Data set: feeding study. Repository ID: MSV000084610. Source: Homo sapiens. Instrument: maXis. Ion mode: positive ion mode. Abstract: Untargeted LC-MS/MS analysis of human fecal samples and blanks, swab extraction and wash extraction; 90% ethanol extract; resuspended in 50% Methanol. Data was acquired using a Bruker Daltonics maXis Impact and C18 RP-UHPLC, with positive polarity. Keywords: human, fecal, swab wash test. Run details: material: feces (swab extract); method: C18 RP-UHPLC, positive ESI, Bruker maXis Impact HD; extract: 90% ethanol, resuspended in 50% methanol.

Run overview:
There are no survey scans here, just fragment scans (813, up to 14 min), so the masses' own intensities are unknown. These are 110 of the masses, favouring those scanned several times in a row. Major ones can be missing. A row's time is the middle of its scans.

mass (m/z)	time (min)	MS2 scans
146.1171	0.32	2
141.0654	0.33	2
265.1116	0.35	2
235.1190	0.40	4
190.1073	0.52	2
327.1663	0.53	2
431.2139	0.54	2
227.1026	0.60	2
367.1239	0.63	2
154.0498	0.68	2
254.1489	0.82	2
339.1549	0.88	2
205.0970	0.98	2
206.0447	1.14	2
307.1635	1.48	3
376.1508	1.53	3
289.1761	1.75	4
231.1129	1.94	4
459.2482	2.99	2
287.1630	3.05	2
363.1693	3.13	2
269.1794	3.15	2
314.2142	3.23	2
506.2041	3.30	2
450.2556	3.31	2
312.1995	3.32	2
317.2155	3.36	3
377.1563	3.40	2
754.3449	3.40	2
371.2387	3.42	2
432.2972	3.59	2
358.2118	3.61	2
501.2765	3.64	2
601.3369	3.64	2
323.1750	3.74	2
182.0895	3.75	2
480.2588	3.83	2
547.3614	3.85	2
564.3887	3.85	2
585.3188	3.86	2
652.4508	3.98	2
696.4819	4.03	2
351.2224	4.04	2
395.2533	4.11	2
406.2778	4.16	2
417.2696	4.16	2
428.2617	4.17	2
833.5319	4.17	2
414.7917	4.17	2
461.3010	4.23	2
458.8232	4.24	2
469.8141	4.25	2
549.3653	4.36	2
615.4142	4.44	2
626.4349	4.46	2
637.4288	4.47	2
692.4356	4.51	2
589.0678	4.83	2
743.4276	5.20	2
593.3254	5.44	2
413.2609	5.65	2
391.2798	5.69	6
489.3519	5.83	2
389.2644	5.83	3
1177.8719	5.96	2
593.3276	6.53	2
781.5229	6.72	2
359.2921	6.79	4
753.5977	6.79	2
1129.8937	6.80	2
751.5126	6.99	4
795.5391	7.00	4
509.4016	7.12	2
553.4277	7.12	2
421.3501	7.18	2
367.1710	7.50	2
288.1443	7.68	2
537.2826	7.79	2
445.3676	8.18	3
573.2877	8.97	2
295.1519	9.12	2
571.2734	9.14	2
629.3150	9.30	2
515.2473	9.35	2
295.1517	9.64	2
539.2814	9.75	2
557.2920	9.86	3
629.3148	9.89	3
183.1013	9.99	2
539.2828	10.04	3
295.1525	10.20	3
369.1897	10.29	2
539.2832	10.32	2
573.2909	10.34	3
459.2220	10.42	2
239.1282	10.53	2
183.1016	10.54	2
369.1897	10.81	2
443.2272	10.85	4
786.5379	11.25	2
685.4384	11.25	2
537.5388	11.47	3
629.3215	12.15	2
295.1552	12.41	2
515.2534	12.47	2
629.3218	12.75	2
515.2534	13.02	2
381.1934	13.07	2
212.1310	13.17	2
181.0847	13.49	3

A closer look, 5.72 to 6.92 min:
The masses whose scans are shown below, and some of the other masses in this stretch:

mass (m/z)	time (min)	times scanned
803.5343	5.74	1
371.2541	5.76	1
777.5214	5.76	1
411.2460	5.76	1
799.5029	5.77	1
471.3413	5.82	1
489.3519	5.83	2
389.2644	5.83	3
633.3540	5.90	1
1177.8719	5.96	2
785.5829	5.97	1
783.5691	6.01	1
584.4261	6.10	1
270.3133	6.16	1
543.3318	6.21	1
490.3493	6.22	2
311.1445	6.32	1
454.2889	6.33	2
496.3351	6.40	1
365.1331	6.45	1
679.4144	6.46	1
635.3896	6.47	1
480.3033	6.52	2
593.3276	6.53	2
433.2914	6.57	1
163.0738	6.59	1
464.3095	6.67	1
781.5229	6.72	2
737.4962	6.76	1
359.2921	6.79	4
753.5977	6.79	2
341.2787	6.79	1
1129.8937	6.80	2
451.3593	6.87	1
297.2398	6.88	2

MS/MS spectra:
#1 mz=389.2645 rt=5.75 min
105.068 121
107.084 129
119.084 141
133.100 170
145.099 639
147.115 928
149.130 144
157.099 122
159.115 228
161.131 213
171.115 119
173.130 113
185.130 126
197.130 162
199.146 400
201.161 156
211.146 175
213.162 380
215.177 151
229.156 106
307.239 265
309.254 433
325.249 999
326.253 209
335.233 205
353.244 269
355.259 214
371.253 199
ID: Tentatively 3,12-Diketocholanic acid, CC(CCC(=O)O)C1CCC2C3CCC4CC(=O)CCC4(C)C3CC(=O)C12C (C24H36O4, [M+H]+). This scan alone may not settle the call.
Possible structures for C24H36O4 [M+H]+ (probability):
3,12-Diketocholanic acid, CC(CCC(=O)O)C1CCC2C3CCC4CC(=O)CCC4(C)C3CC(=O)C12C, p=60%
7,12-Dioxo-5beta-cholan-24-oic acid, CC(CCC(=O)O)C1CCC2C3C(=O)CC4CCCCC4(C)C3CC(=O)C12C, p=3%
something else, p=37%
Annotated peaks:
105.068: C8H9+
107.084: C8H11+
119.084: C9H11+
133.100: C10H13+
145.099: C11H13+
147.115: C11H15+
149.130: C11H17+
157.099: C12H13+
159.115: C12H15+
161.131: C12H17+
171.115: C13H15+
173.130: C13H17+
185.130: C14H17+
197.130: C15H17+
199.146: C15H19+
201.161: C15H21+
211.146: C16H19+
213.162: C16H21+
215.177: C16H23+
229.156: C16H21O+
307.239: C23H31+
309.254: C23H33+ loss of CH4O4
325.249: C23H33O+ loss of CH2O2 + H2O
335.233: C24H31O+ loss of 3 H2O
353.244: C24H33O2+ loss of 2 H2O
371.253: C24H35O3+ loss of H2O

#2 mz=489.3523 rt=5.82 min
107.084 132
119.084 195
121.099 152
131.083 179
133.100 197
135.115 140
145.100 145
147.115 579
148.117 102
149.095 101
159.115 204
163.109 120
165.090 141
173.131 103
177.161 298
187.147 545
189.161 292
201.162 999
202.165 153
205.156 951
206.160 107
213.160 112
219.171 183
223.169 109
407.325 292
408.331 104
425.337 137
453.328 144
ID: [M+H]+ of C30H48O5: euscaphic acid, CC1CCC2(C(=O)O)CCC3(C)C(=CCC4C5(C)CC(O)C(O)C(C)(C)C5CCC43C)C2C1(C)O, or an isomer much like it. Class: Prenol lipids.
Possible structures for C30H48O5 [M+H]+ (probability):
euscaphic acid, CC1CCC2(C(=O)O)CCC3(C)C(=CCC4C5(C)CC(O)C(O)C(C)(C)C5CCC43C)C2C1(C)O, p=24%
arjunic acid, CC1(C)CCC2(C(=O)O)CCC3(C)C(=CCC4C5(C)CC(O)C(O)C(C)(C)C5CCC43C)C2C1O, p=7%
CC(C(=O)O)C1(O)CCC2C3=CCC4C5(C)CC(O)C(O)C(C)(C)C5CCC4(C)C3(C)CCC21C, p=4%
CC1(C)CCC2(C(=O)O)CCC3(C)C(=CCC4C5(C)CC(O)C(O)C(C)(C)C5CCC43C)C2(O)C1, p=4%
something else, p=61%
Annotated peaks:
107.084: C8H11+
119.084: C9H11+
121.099: C9H13+
133.100: C10H13+
135.115: C10H15+
145.100: C11H13+
147.115: C11H15+
149.095: C10H13O+
159.115: C12H15+
165.090: C10H13O2+
173.131: C13H17+
187.147: C14H19+
189.161: C14H21+
201.162: C15H21+
205.156: C14H21O+
219.171: C15H23O+
223.169: C14H23O2+
407.325: C29H43O+
425.337: C29H45O2+ loss of CH2O2 + H2O

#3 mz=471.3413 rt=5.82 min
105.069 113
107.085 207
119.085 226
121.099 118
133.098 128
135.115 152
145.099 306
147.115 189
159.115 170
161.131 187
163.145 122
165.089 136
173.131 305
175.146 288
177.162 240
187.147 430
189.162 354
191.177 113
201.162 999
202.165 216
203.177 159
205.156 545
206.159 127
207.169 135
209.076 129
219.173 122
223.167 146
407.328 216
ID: Appears at about the same time as scan 2, and together they fit one molecule, C30H48O5, as [M+H]+ there and [M+H-H2O]+ here. That would make the ion C30H47O4+.
Possible structures for C30H46O4 [M+H]+ (probability):
enoxolone, CC1(C(=O)O)CCC2(C)CCC3(C)C(=CC(=O)C4C5(C)CCC(O)C(C)(C)C5CCC43C)C2C1, p=15%
11-Keto-beta-boswellic acid, CC1CCC2(C)CCC3(C)C(=CC(=O)C4C5(C)CCC(O)C(C)(C(=O)O)C5CCC43C)C2C1C, p=10%
Obtusilin, CC1CCC2(C(=O)O)CCC3(C)C(=CC(=O)C4C5(C)CCC(O)C(C)(C)C5CCC43C)C2C1C, p=3%
something else, p=72%
Annotated peaks:
105.069: C8H9+
107.085: C8H11+
119.085: C9H11+
121.099: C9H13+
135.115: C10H15+
145.099: C11H13+
147.115: C11H15+
161.131: C12H17+
173.131: C13H17+
175.146: C13H19+
177.162: C13H21+
187.147: C14H19+
189.162: C14H21+
191.177: C14H23+
201.162: C15H21+
203.177: C15H23+
205.156: C14H21O+
219.173: C15H23O+
223.167: C14H23O2+
407.328: C29H43O+ loss of CH2O2 + H2O

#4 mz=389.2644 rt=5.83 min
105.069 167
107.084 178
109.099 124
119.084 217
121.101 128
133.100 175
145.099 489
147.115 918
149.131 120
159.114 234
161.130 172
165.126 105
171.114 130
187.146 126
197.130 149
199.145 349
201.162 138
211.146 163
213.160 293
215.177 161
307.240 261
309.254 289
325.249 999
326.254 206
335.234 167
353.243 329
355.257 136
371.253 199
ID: Best ion formula, uncertain: C24H37O4+. This scan alone may not settle the call.
Annotated peaks:
105.069: C8H9+
107.084: C8H11+
119.084: C9H11+
121.101: C9H13+
133.100: C10H13+
145.099: C11H13+
147.115: C11H15+
149.131: C11H17+
165.126: C11H17O+
197.130: C15H17+
201.162: C15H21+
211.146: C16H19+
215.177: C16H23+
307.240: C23H31+
309.254: C23H33+ loss of CH4O4
325.249: C23H33O+ loss of CH2O2 + H2O
335.234: C24H31O+ loss of 3 H2O
353.243: C24H33O2+ loss of 2 H2O

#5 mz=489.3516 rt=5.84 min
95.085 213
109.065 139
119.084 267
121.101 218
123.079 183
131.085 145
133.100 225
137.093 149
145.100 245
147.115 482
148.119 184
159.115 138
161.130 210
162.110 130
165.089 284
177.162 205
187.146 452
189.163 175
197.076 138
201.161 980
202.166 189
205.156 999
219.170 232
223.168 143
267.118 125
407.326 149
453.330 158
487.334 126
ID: Best ion formula, uncertain: C30H49O5+. This spectrum alone may not be enough to confirm it.
Annotated peaks:
95.085: C7H11+
109.065: C7H9O+
119.084: C9H11+
121.101: C9H13+
123.079: C8H11O+
131.085: C10H11+
133.100: C10H13+
145.100: C11H13+
147.115: C11H15+
159.115: C12H15+
161.130: C12H17+
177.162: C13H21+
187.146: C14H19+
189.163: C14H21+
201.161: C15H21+
205.156: C14H21O+
223.168: C14H23O2+
407.326: C29H43O+
453.330: C30H45O3+ loss of 2 H2O

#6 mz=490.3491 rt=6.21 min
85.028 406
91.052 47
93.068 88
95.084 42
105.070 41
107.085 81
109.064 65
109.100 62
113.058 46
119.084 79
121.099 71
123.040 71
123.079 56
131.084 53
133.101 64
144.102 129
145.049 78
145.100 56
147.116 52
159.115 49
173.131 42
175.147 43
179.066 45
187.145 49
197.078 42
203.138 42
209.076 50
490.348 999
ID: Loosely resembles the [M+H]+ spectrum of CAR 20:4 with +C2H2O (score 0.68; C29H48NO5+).

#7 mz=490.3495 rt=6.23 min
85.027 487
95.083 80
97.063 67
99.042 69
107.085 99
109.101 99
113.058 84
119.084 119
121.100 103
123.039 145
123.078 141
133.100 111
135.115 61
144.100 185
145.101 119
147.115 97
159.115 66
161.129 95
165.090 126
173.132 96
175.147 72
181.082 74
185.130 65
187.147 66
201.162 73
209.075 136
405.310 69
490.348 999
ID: Best ion formula, uncertain: C29H48NO5+. This spectrum alone may not be enough to confirm it.
Annotated peaks:
85.027: C4H5O2+
97.063: C6H9O+
107.085: C8H11+
109.101: C8H13+
113.058: C6H9O2+
119.084: C9H11+
121.100: C9H13+
123.078: C8H11O+
133.100: C10H13+
144.100: C7H14NO2+
145.101: C11H13+
147.115: C11H15+
159.115: C12H15+
165.090: C10H13O2+
173.132: C13H17+
175.147: C13H19+
185.130: C14H17+
187.147: C14H19+
201.162: C15H21+
490.348: precursor

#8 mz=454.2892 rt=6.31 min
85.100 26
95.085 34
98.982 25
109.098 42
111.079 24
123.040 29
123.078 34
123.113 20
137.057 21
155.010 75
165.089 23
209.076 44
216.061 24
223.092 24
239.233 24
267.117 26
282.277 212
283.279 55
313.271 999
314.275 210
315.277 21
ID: Level 3: C21H44NO7P | [M+H]+ | LPE 16:0 or isomer.
Annotated peaks:
95.085: C7H11+
155.010: C3H8O5P+
216.061: C5H15NO6P+
282.277: C18H36NO+
313.271: C19H37O3+

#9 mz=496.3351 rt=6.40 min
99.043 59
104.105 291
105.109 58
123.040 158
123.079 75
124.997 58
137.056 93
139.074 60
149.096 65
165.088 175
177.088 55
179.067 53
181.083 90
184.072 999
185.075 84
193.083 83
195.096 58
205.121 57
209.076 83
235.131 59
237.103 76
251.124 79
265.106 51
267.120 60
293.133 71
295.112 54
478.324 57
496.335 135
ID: The ion is C24H51NO7P+.
Annotated peaks:
99.043: C5H7O2+
104.105: C5H14NO+
123.079: C8H11O+
139.074: C8H11O2+
149.096: C10H13O+
184.072: C5H15NO4P+
205.121: C13H17O2+
235.131: C14H19O3+
478.324: C24H49NO6P+ loss of H2O
496.335: precursor

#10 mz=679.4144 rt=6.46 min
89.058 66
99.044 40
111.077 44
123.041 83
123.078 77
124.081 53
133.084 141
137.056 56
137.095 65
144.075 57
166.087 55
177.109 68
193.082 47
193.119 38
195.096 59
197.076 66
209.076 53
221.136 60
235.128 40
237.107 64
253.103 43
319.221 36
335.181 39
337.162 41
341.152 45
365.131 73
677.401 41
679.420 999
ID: By mass alone: 144.075 C5H10N3O2+, 89.058 C4H9O2+. Commonly read as 89.058 (polyethylene glycol unit), though other structures fit.

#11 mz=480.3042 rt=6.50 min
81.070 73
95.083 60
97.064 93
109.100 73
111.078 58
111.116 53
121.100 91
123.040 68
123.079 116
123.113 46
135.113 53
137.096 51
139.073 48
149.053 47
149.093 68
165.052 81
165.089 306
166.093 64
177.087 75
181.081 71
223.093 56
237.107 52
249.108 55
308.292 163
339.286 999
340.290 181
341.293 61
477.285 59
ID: A weak lead: LPE 18:1, C23H46NO7P, [M+H]+.
Annotated peaks:
81.070: C6H9+
97.064: C6H9O+
109.100: C8H13+
111.116: C8H15+
121.100: C9H13+
123.079: C8H11O+
137.096: C9H13O+
139.073: C8H11O2+
308.292: C20H38NO+
339.286: C21H39O3+

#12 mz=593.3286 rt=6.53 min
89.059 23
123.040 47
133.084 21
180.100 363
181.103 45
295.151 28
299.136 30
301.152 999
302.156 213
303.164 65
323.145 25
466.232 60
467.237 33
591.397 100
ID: Ion C33H45N4O6+, likely [M+H]+ of C33H44N4O6; structure open.
Annotated peaks:
123.040: C2H7N2O4+
303.164: C12H23N4O5+

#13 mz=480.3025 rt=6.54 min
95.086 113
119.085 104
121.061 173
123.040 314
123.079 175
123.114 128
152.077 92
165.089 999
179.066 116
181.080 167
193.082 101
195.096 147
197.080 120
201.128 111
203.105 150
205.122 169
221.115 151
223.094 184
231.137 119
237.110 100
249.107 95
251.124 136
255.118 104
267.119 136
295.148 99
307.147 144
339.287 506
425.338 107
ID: Best ion formula, uncertain: C23H47NO7P+. This scan alone may not settle the call.
Annotated peaks:
95.086: C7H11+
119.085: C9H11+
123.079: C8H11O+
165.089: C10H13O2+
197.080: C10H13O4+
201.128: C14H17O+
203.105: C13H15O2+
205.122: C13H17O2+
221.115: C13H17O3+
223.094: C12H15O4+
231.137: C15H19O2+
237.110: C13H17O4+
251.124: C14H19O4+
339.287: C21H39O3+

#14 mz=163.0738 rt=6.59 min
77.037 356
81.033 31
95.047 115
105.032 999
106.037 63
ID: Best ion formula, uncertain: C10H11O2+. This scan alone may not settle the call.
Possible structures (probability):
Allyl benzoate, C=CCOC(=O)c1ccccc1 as [M+H]+, p=26%
Benzoylacetone, CC(=O)CC(=O)c1ccccc1 as [M+H]+, p=6%
cyclopropyl benzoate, O=C(OC1CC1)c1ccccc1 as [M+H]+, p=3%
3-hydroxypropyl benzoate, O=C(OCCCO)c1ccccc1 as [M+H-H2O]+, p=3%
2-hydroxypropyl benzoate, CC(O)COC(=O)c1ccccc1 as [M+H-H2O]+, p=3%
something else, p=59%
Annotated peaks:
77.037: C6H5+ loss of C4H6O2
105.032: C7H5O+ loss of C3H6O

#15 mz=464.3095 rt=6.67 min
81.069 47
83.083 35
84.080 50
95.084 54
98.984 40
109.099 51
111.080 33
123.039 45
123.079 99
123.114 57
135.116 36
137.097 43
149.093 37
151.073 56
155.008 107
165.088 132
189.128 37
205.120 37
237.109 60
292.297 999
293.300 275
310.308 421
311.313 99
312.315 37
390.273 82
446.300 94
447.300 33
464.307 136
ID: Ion C23H47NO6P+, likely [M+H]+ of C23H46NO6P; structure open. Class: Glycerophospholipids.
Possible structures for C23H46NO6P [M+H]+ (probability):
CCCCCC=CCC=CCCCCCCCCNCCOP(=O)(O)OCC(O)CO (in silico), p=14%
something else, p=86%
Annotated peaks:
81.069: C6H9+
84.080: C5H10N+
95.084: C7H11+
98.984: H4O4P+
109.099: C8H13+
123.079: C8H11O+
292.297: C20H38N+
310.308: C20H40NO+
390.273: C20H41NO4P+ loss of C3H6O2
446.300: C23H45NO5P+ loss of H2O
464.307: precursor

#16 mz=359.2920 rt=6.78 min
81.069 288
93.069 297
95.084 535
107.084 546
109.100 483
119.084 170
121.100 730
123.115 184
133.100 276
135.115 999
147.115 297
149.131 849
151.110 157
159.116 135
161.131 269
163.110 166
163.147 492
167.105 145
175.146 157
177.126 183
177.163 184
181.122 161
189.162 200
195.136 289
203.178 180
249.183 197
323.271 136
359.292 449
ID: The ion is C24H39O2+. Class: Steroids and steroid derivatives.
Annotated peaks:
81.069: C6H9+
93.069: C7H9+
95.084: C7H11+
107.084: C8H11+
109.100: C8H13+
119.084: C9H11+
121.100: C9H13+
123.115: C9H15+
133.100: C10H13+
135.115: C10H15+
147.115: C11H15+
149.131: C11H17+
151.110: C10H15O+
159.116: C12H15+
161.131: C12H17+
163.110: C11H15O+
163.147: C12H19+
167.105: C10H15O2+
175.146: C13H19+
177.126: C12H17O+
177.163: C13H21+
181.122: C11H17O2+
189.162: C14H21+
195.136: C12H19O2+
203.178: C15H23+
249.183: C16H25O2+
323.271: C24H35+ loss of 2 H2O
359.292: precursor

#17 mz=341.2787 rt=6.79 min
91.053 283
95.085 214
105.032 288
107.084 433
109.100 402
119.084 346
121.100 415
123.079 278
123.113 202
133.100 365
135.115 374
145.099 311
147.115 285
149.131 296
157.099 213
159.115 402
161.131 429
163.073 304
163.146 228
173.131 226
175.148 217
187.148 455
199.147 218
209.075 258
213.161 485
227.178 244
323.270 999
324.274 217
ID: Formula only (level 4): ion C19H37N2O3+; adduct uncertain.
Annotated peaks:
91.053: C7H7+
95.085: C7H11+
105.032: C7H5O+
107.084: C8H11+
109.100: C8H13+
119.084: C9H11+
121.100: C9H13+
123.079: C8H11O+
133.100: C10H13+
135.115: C10H15+
145.099: C11H13+
147.115: C11H15+
149.131: C11H17+
157.099: C12H13+
159.115: C12H15+
161.131: C12H17+
163.073: C10H11O2+
163.146: C12H19+
173.131: C13H17+
175.148: C13H19+
187.148: C14H19+
213.161: C11H21N2O2+
227.178: C17H23+
323.270: C19H35N2O2+ loss of H2O

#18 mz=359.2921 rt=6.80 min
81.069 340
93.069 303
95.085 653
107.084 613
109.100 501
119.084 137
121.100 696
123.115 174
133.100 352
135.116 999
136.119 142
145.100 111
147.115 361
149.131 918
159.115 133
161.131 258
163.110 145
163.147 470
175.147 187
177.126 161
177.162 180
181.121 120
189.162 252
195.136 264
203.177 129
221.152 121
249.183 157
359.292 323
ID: The ion is C24H39O2+. Class: Steroids and steroid derivatives.
Annotated peaks:
81.069: C6H9+
93.069: C7H9+
95.085: C7H11+
107.084: C8H11+
109.100: C8H13+
119.084: C9H11+
121.100: C9H13+
123.115: C9H15+
133.100: C10H13+
135.116: C10H15+
145.100: C11H13+
147.115: C11H15+
149.131: C11H17+
159.115: C12H15+
161.131: C12H17+
163.110: C11H15O+
163.147: C12H19+
175.147: C13H19+
177.126: C12H17O+
177.162: C13H21+
181.121: C11H17O2+
189.162: C14H21+
195.136: C12H19O2+
203.177: C15H23+
221.152: C14H21O2+
249.183: C16H25O2+
359.292: precursor

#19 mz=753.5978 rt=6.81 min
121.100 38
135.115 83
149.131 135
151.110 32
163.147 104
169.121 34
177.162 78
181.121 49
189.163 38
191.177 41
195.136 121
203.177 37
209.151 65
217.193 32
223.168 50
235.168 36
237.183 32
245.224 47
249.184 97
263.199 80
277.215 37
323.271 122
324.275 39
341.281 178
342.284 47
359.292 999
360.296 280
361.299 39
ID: The ion is C48H81O6+.
Annotated peaks:
135.115: C10H15+
149.131: C11H17+
163.147: C12H19+
177.162: C13H21+
181.121: C11H17O2+
191.177: C14H23+
195.136: C12H19O2+
209.151: C13H21O2+
223.168: C14H23O2+
245.224: C18H29+
249.184: C16H25O2+
263.199: C17H27O2+
323.271: C24H35+
341.281: C24H37O+
359.292: C24H39O2+

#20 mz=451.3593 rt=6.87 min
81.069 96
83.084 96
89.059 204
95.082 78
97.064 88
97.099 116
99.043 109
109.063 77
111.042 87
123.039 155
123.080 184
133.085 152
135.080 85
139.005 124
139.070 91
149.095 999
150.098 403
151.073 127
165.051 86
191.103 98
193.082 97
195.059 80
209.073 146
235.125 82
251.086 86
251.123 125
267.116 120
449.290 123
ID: By mass alone: 89.059 C4H9O2+, 83.084 C6H11+. Commonly read as 89.059 (polyethylene glycol unit), though other structures fit.

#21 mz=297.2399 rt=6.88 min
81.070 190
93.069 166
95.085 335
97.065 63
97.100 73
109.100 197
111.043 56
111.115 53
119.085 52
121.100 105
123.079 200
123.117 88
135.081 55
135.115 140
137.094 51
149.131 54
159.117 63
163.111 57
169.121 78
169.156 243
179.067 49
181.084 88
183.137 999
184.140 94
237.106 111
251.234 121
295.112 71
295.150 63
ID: Ion C18H33O3+, likely [M+H]+ of C18H32O3; structure open.
Annotated peaks:
81.070: C6H9+
93.069: C7H9+
95.085: C7H11+
97.065: C6H9O+
97.100: C7H13+
109.100: C8H13+
111.043: C6H7O2+
111.115: C8H15+
119.085: C9H11+
121.100: C9H13+
123.079: C8H11O+
123.117: C9H15+
135.081: C9H11O+
135.115: C10H15+
137.094: C9H13O+
149.131: C11H17+
159.117: C12H15+
163.111: C11H15O+
169.121: C10H17O2+
183.137: C11H19O2+
251.234: C17H31O+ loss of CH2O2

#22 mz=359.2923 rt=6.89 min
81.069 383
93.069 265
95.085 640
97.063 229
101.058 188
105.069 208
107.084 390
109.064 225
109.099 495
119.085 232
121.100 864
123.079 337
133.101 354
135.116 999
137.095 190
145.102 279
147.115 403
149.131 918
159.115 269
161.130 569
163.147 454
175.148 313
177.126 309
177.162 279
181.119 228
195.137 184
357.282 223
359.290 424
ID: The ion is C24H39O2+. Class: Steroids and steroid derivatives.
Annotated peaks:
81.069: C6H9+
93.069: C7H9+
95.085: C7H11+
97.063: C6H9O+
101.058: C5H9O2+
105.069: C8H9+
107.084: C8H11+
109.064: C7H9O+
109.099: C8H13+
119.085: C9H11+
121.100: C9H13+
123.079: C8H11O+
133.101: C10H13+
135.116: C10H15+
137.095: C9H13O+
145.102: C11H13+
147.115: C11H15+
149.131: C11H17+
159.115: C12H15+
163.147: C12H19+
175.148: C13H19+
177.126: C12H17O+
177.162: C13H21+
195.137: C12H19O2+
359.290: precursor

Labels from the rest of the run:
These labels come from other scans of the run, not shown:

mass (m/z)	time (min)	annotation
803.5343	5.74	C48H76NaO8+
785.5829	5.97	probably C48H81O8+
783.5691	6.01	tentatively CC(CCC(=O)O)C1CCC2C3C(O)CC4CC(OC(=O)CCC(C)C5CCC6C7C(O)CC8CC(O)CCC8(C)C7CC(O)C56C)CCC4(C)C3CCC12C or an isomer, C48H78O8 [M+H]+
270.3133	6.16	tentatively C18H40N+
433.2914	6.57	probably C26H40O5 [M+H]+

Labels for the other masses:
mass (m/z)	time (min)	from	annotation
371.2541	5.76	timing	probably [M+H-H2O]+ of the molecule that gives 389.2644 (tentatively 3,12-Diketocholanic acid)
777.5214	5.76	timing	probably [2M+H]+ of the molecule that gives 389.2644 (tentatively 3,12-Diketocholanic acid)
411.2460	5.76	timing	probably [M+Na]+ of the molecule that gives 389.2644 (tentatively 3,12-Diketocholanic acid)
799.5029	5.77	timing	probably [2M+Na]+ of the molecule that gives 389.2644 (tentatively 3,12-Diketocholanic acid)
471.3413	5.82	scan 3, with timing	probably [M+H-H2O]+ of the molecule that gives 489.3519 (euscaphic acid or an isomer)
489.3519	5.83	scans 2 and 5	euscaphic acid or an isomer, C30H48O5 [M+H]+
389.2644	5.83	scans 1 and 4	tentatively 3,12-Diketocholanic acid, C24H36O4 [M+H]+
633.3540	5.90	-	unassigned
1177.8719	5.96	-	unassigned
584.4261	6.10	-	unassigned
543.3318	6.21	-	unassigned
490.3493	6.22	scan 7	tentatively C29H48NO5+
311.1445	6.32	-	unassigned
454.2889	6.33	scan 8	tentatively LPE 16:0 or an isomer, C21H44NO7P [M+H]+
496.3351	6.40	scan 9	C24H51NO7P+
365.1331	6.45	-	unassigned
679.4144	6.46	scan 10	unassigned
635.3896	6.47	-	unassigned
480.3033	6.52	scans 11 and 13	tentatively LPE 18:1, C23H46NO7P [M+H]+
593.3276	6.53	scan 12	probably C33H44N4O6 [M+H]+
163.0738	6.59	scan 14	tentatively C10H11O2+
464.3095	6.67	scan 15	probably C23H46NO6P [M+H]+
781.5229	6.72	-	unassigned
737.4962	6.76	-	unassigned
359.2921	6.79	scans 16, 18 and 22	C24H39O2+
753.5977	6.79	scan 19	C48H81O6+
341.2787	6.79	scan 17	C19H37N2O3+
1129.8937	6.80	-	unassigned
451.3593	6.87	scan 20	unassigned
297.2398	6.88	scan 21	probably C18H32O3 [M+H]+

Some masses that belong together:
- At 5.83 min, 2 masses probably come from one molecule, euscaphic acid or an isomer (C30H48O5): 489.3519 [M+H]+ and 471.3413 [M+H-H2O]+.
- At 5.83 min, 5 masses probably come from one molecule, tentatively 3,12-Diketocholanic acid (C24H36O4): 389.2644 [M+H]+, 411.2460 [M+Na]+, 371.2541 [M+H-H2O]+, 777.5214 [2M+H]+ and 799.5029 [2M+Na]+.